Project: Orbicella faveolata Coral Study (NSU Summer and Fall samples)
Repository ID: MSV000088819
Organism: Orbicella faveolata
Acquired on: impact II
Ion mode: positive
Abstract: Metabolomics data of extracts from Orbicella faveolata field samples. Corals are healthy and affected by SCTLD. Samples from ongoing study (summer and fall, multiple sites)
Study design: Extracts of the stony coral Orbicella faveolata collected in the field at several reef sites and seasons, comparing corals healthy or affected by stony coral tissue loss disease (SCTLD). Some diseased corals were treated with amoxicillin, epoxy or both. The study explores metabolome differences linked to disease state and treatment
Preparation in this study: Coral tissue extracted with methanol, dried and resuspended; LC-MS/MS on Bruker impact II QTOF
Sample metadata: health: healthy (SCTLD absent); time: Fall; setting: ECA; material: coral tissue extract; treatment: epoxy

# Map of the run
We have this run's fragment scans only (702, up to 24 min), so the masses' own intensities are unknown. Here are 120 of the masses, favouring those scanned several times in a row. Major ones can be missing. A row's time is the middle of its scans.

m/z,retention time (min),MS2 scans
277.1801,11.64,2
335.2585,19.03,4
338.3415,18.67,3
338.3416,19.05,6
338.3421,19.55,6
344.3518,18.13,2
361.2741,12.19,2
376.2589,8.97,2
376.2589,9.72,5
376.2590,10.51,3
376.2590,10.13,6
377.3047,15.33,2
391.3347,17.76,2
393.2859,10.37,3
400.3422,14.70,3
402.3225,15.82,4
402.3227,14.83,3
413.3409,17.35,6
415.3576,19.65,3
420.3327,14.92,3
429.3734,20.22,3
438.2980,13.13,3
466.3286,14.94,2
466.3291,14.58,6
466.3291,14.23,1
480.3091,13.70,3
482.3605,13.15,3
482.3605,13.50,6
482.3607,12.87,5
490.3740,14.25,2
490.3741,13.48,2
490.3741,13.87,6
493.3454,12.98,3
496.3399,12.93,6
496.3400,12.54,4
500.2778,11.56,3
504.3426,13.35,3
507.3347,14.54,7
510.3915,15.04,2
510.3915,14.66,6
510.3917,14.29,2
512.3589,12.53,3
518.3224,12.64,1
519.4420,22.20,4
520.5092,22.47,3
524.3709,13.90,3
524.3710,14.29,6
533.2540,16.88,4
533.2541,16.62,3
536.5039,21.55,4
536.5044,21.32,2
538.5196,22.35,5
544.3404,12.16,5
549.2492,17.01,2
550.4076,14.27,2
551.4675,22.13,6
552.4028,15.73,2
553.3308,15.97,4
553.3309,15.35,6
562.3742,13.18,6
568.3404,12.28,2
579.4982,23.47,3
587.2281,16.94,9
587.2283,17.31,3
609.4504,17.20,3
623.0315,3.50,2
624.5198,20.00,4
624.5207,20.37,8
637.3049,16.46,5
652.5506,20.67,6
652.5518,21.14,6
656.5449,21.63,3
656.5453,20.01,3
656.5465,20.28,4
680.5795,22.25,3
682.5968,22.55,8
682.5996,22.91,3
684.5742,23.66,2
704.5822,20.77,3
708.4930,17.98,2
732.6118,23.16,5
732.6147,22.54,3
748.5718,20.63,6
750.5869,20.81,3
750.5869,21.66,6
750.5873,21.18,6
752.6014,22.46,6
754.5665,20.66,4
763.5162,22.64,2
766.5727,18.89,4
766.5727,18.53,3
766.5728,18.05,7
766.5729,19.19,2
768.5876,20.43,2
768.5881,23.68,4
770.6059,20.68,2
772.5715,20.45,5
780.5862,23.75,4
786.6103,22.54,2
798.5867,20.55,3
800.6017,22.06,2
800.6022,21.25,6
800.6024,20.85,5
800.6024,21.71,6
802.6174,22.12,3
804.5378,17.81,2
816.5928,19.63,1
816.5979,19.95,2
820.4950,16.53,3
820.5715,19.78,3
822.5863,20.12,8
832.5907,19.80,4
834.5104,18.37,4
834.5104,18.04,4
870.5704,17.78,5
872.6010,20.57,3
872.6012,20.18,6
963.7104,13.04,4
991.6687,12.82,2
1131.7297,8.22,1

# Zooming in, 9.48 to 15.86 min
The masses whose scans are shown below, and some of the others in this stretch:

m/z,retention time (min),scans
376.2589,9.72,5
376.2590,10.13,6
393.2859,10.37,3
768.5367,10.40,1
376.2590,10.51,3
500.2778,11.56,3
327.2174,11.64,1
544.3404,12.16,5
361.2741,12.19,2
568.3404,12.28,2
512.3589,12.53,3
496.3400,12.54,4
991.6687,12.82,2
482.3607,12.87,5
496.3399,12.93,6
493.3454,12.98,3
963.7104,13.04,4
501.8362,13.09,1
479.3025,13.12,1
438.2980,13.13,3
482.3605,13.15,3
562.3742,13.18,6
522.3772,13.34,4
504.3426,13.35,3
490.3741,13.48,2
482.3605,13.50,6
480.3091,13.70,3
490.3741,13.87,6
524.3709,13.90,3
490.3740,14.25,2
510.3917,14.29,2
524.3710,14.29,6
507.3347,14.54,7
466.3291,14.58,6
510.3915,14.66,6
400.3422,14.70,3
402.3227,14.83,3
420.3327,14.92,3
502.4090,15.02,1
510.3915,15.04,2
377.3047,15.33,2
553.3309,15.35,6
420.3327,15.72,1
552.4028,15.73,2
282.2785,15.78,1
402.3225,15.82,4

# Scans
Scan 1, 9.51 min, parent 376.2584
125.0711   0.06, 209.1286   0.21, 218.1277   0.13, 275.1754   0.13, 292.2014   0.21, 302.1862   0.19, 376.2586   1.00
[M+H]+ of C21H33N3O3; best candidate, uncertain: CC(C)(C)C(=O)Nc1cc(NC(=O)C(C)(C)C)cc(NC(=O)C(C)(C)C)c1. Confidence 0.68. Likely class: Benzene and substituted derivatives.
Candidates for C21H33N3O3 [M+H]+, with the chance of each: 68% CC(C)(C)C(=O)Nc1cc(NC(=O)C(C)(C)C)cc(NC(=O)C(C)(C)C)c1 | 32% other
Assigned peaks: m/z 125.0711 C6H9N2O+ | m/z 209.1286 C11H17N2O2+ (C10H17NO lost) | m/z 218.1277 C12H16N3O+ (C9H18O2 lost) | m/z 275.1754 C16H23N2O2+ (C5H11NO lost) | m/z 292.2014 C16H26N3O2+ (C5H8O lost) | m/z 302.1862 C17H24N3O2+ (C4H10O lost) | m/z 376.2586 C21H34N3O3+ precursor

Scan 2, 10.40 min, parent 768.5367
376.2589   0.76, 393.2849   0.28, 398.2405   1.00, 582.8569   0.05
Best ion formula, uncertain: C42H70N7O6+. Another ion of the same compound would help confirm this. Confidence 0.66.
Assigned peaks: m/z 376.2589 C21H34N3O3+ | m/z 393.2849 C21H37N4O3+ | m/z 398.2405 C18H32N5O5+

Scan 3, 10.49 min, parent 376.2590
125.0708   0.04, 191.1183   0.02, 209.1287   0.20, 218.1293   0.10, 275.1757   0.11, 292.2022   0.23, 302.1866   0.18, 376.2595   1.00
[M+H]+ of C21H33N3O3; best candidate, uncertain: CC(C)(C)C(=O)Nc1cc(NC(=O)C(C)(C)C)cc(NC(=O)C(C)(C)C)c1. Confidence 0.69. Likely class: Benzene and substituted derivatives.
Candidates for C21H33N3O3 [M+H]+, with the chance of each: 69% CC(C)(C)C(=O)Nc1cc(NC(=O)C(C)(C)C)cc(NC(=O)C(C)(C)C)c1 | 31% other
Assigned peaks: m/z 125.0708 C6H9N2O+ | m/z 191.1183 C11H15N2O+ (C10H19NO2 lost) | m/z 209.1287 C11H17N2O2+ (C10H17NO lost) | m/z 218.1293 C12H16N3O+ (C9H18O2 lost) | m/z 275.1757 C16H23N2O2+ (C5H11NO lost) | m/z 292.2022 C16H26N3O2+ (C5H8O lost) | m/z 302.1866 C17H24N3O2+ (C4H10O lost) | m/z 376.2595 C21H34N3O3+ precursor

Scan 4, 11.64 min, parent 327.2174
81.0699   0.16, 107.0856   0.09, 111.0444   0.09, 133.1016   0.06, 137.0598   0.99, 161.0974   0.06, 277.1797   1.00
Best ion formula, uncertain: C18H31O5+. Confidence 0.52.
Candidates for C18H30O5 [M+H]+, with the chance of each: 23% 11-(2-methoxy-3,4-dimethyl-5-oxofuran-2-yl)undecanoic acid, COC1(CCCCCCCCCCC(=O)O)OC(=O)C(C)=C1C | 6% COC(=O)CCCCCCCCCCC1(O)OC(=O)C(C)=C1C | 71% other
Assigned peaks: m/z 81.0699 C6H9+ | m/z 107.0856 C8H11+ | m/z 111.0444 C6H7O2+ | m/z 133.1016 C10H13+ (C8H18O5 lost) | m/z 137.0598 C8H9O2+ (C10H22O3 lost) | m/z 277.1797 C17H25O3+

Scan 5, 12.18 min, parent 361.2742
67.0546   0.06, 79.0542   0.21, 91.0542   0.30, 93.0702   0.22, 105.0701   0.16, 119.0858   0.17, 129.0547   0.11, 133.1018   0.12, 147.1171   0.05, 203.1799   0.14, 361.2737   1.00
Composition C23H37O3+; not identified further. Confidence 1.00.
Assigned peaks: m/z 67.0546 C5H7+ | m/z 79.0542 C6H7+ | m/z 91.0542 C7H7+ | m/z 93.0702 C7H9+ | m/z 105.0701 C8H9+ | m/z 119.0858 C9H11+ | m/z 129.0547 C6H9O3+ | m/z 133.1018 C10H13+ | m/z 147.1171 C11H15+ | m/z 203.1799 C15H23+ (C8H14O3 lost) | m/z 361.2737 C23H37O3+ precursor

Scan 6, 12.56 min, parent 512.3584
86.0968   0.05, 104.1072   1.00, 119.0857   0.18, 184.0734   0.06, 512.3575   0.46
[M+H]+ of C28H49NO7; probably LDGCC 18:3, CCC=CCC=CCC=CCCCCCCCC(=O)OCC(O)COC(OCC[N+](C)(C)C)C(=O)[O-] or a near isomer. Confidence 0.78.
Candidates for C28H49NO7 [M+H]+, with the chance of each: 40% LDGCC 18:3, CCC=CCC=CCC=CCCCCCCCC(=O)OCC(O)COC(OCC[N+](C)(C)C)C(=O)[O-] | 60% other
Assigned peaks: m/z 86.0968 C5H12N+ | m/z 104.1072 C5H14NO+ | m/z 119.0857 C9H11+ | m/z 512.3575 C28H50NO7+ precursor

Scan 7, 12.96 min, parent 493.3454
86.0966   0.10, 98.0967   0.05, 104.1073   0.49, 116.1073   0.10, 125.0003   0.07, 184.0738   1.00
Fragments with one fitting formula: 116.1073 C6H14NO+, 104.1073 C5H14NO+, 86.0966 C5H12N+. Commonly read as 104.1073 (choline), though other structures fit.

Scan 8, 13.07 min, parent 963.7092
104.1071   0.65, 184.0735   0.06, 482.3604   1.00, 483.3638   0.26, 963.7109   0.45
Best ion formula, uncertain: C48H105N2O12P2+. Confidence 0.89. Likely class: Glycerophospholipids.
Assigned peaks: m/z 104.1071 C5H14NO+ | m/z 963.7109 C48H105N2O12P2+ precursor

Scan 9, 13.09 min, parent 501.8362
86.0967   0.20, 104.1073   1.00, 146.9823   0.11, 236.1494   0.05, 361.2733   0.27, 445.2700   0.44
Fragments with one fitting formula: 104.1073 C5H14NO+, 86.0967 C5H12N+. Commonly read as 104.1073 (choline), 86.0967 (leucine or isoleucine immonium), though other structures fit.

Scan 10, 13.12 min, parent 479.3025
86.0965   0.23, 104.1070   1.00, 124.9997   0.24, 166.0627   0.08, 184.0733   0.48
Fragments with one fitting formula: 104.1070 C5H14NO+, 86.0965 C5H12N+. Commonly read as 104.1070 (choline), though other structures fit.

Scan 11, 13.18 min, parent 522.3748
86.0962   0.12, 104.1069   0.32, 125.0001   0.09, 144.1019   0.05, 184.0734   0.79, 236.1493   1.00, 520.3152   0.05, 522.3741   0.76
Fragments with one fitting formula: 104.1069 C5H14NO+, 86.0962 C5H12N+. Commonly read as 104.1069 (choline), though other structures fit.

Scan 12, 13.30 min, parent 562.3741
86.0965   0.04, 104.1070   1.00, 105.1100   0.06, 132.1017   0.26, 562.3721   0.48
Tentatively LDGCC 22:6, CCC=CCC=CCC=CCC=CCC=CCC=CCCC(=O)OCC(O)COC(OCC[N+](C)(C)C)C(=O)[O-] or a related isomer (C32H51NO7, [M+H]+). Confidence 0.66.
Assigned peaks: m/z 86.0965 C5H12N+ | m/z 104.1070 C5H14NO+ | m/z 132.1017 C6H14NO2+ | m/z 562.3721 C32H52NO7+ precursor

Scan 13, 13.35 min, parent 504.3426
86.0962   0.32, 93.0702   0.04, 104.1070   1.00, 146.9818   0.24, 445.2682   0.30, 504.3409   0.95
A weak lead: LPC O-16:0, C24H52NO6P, [M+Na]+. Confidence 0.58.
Assigned peaks: m/z 86.0962 C5H12N+ | m/z 93.0702 C7H9+ | m/z 104.1070 C5H14NO+ | m/z 146.9818 C2H5NaO4P+ | m/z 445.2682 C21H43NaO6P+ (C3H9N lost) | m/z 504.3409 C24H52NNaO6P+ precursor

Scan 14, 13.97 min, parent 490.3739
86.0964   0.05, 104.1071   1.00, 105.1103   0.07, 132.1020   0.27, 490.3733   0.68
[M+H]+ of C26H51NO7; probably LDGCC 16:0, CCCCCCCCCCCCCCCC(=O)OCC(O)COC(OCC[N+](C)(C)C)C(=O)[O-] or a near isomer. Confidence 0.84.
Assigned peaks: m/z 86.0964 C5H12N+ | m/z 104.1071 C5H14NO+ | m/z 132.1020 C6H14NO2+ | m/z 490.3733 C26H52NO7+ precursor

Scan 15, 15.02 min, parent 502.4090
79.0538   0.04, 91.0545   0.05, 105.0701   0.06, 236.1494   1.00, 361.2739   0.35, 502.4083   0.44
Fragments with one fitting formula: 105.0701 C8H9+, 91.0545 C7H7+. Candidate ion formulas, none certain: C28H56NO6+, score 0.38.

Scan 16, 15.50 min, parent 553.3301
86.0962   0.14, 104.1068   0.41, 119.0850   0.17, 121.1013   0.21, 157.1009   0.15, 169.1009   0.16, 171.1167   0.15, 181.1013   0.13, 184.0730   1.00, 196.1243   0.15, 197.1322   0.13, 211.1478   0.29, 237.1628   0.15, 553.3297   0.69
Fragments with one fitting formula: 171.1167 C13H15+, 169.1009 C13H13+, 157.1009 C12H13+, 121.1013 C9H13+, 119.0850 C9H11+, 104.1068 C5H14NO+, 86.0962 C5H12N+. Commonly read as 104.1068 (choline), though other structures fit.

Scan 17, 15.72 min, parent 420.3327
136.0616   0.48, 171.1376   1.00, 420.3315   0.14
Best ion formula, uncertain: C23H42N5O2+. Another ion of the same compound would help confirm this. Confidence 0.81.
Assigned peaks: m/z 136.0616 C5H6N5+ | m/z 171.1376 C10H19O2+ | m/z 420.3315 C23H42N5O2+ precursor

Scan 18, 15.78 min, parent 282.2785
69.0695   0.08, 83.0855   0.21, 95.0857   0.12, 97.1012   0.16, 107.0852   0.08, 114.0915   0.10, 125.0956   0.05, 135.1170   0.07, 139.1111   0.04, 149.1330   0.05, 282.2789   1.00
A weak lead: FA 18:1 amide, C18H35NO, [M+H]+. Confidence 0.52.
Assigned peaks: m/z 69.0695 C5H9+ | m/z 83.0855 C6H11+ (C12H25NO lost) | m/z 95.0857 C7H11+ (C11H25NO lost) | m/z 97.1012 C7H13+ (C11H23NO lost) | m/z 107.0852 C8H11+ | m/z 114.0915 C6H12NO+ (C12H24 lost) | m/z 125.0956 C8H13O+ (C10H23N lost) | m/z 135.1170 C10H15+ | m/z 139.1111 C9H15O+ (C9H21N lost) | m/z 149.1330 C11H17+ | m/z 282.2789 C18H36NO+ precursor

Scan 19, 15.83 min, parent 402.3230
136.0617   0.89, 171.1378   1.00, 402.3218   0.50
C23H40N5O+; most likely C23H39N5O as [M+H]+. No structure assigned.

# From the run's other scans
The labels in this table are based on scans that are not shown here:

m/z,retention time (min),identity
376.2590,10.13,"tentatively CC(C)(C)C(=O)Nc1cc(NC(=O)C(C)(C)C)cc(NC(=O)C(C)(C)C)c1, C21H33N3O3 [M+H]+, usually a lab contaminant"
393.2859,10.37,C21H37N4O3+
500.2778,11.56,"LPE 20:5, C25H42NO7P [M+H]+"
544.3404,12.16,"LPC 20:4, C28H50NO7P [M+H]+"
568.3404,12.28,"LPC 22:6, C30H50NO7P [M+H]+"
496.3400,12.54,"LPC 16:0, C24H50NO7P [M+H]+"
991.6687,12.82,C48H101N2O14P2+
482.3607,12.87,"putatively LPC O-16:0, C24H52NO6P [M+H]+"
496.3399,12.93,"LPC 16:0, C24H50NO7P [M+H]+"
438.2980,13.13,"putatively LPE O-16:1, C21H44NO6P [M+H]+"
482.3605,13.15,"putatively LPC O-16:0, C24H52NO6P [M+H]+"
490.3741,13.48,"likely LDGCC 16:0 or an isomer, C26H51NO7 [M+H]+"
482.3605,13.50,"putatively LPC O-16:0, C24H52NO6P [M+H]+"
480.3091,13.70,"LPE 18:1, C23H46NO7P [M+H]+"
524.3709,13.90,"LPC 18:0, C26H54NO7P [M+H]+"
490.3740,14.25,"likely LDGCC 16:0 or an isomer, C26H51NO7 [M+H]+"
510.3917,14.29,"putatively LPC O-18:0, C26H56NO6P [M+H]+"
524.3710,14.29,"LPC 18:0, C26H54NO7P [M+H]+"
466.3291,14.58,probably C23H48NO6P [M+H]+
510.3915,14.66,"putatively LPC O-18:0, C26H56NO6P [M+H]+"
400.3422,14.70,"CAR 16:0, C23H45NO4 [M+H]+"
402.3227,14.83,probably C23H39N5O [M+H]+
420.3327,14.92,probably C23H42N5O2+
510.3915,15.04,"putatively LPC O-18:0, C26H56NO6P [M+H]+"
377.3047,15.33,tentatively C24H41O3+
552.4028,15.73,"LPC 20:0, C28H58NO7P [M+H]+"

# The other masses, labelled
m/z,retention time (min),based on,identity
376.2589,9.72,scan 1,"tentatively CC(C)(C)C(=O)Nc1cc(NC(=O)C(C)(C)C)cc(NC(=O)C(C)(C)C)c1, C21H33N3O3 [M+H]+, usually a lab contaminant"
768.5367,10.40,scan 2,tentatively C42H70N7O6+
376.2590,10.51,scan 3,"tentatively CC(C)(C)C(=O)Nc1cc(NC(=O)C(C)(C)C)cc(NC(=O)C(C)(C)C)c1, C21H33N3O3 [M+H]+, usually a lab contaminant"
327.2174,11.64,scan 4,tentatively C18H31O5+
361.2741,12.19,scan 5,C23H37O3+
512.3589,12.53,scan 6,"likely LDGCC 18:3 or an isomer, C28H49NO7 [M+H]+"
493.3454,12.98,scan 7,unknown
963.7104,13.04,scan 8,tentatively C48H105N2O12P2+
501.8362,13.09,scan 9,unknown
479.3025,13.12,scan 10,unknown
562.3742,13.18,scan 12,"tentatively LDGCC 22:6 or an isomer, C32H51NO7 [M+H]+"
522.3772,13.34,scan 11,unknown
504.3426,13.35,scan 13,"tentatively LPC O-16:0, C24H52NO6P [M+Na]+"
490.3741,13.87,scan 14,"likely LDGCC 16:0 or an isomer, C26H51NO7 [M+H]+"
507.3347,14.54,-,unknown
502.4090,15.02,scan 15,unknown
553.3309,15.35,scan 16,unknown
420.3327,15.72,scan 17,tentatively C23H42N5O2+
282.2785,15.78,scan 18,"tentatively FA 18:1 amide, C18H35NO [M+H]+, usually a lab contaminant"
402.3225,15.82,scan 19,probably C23H39N5O [M+H]+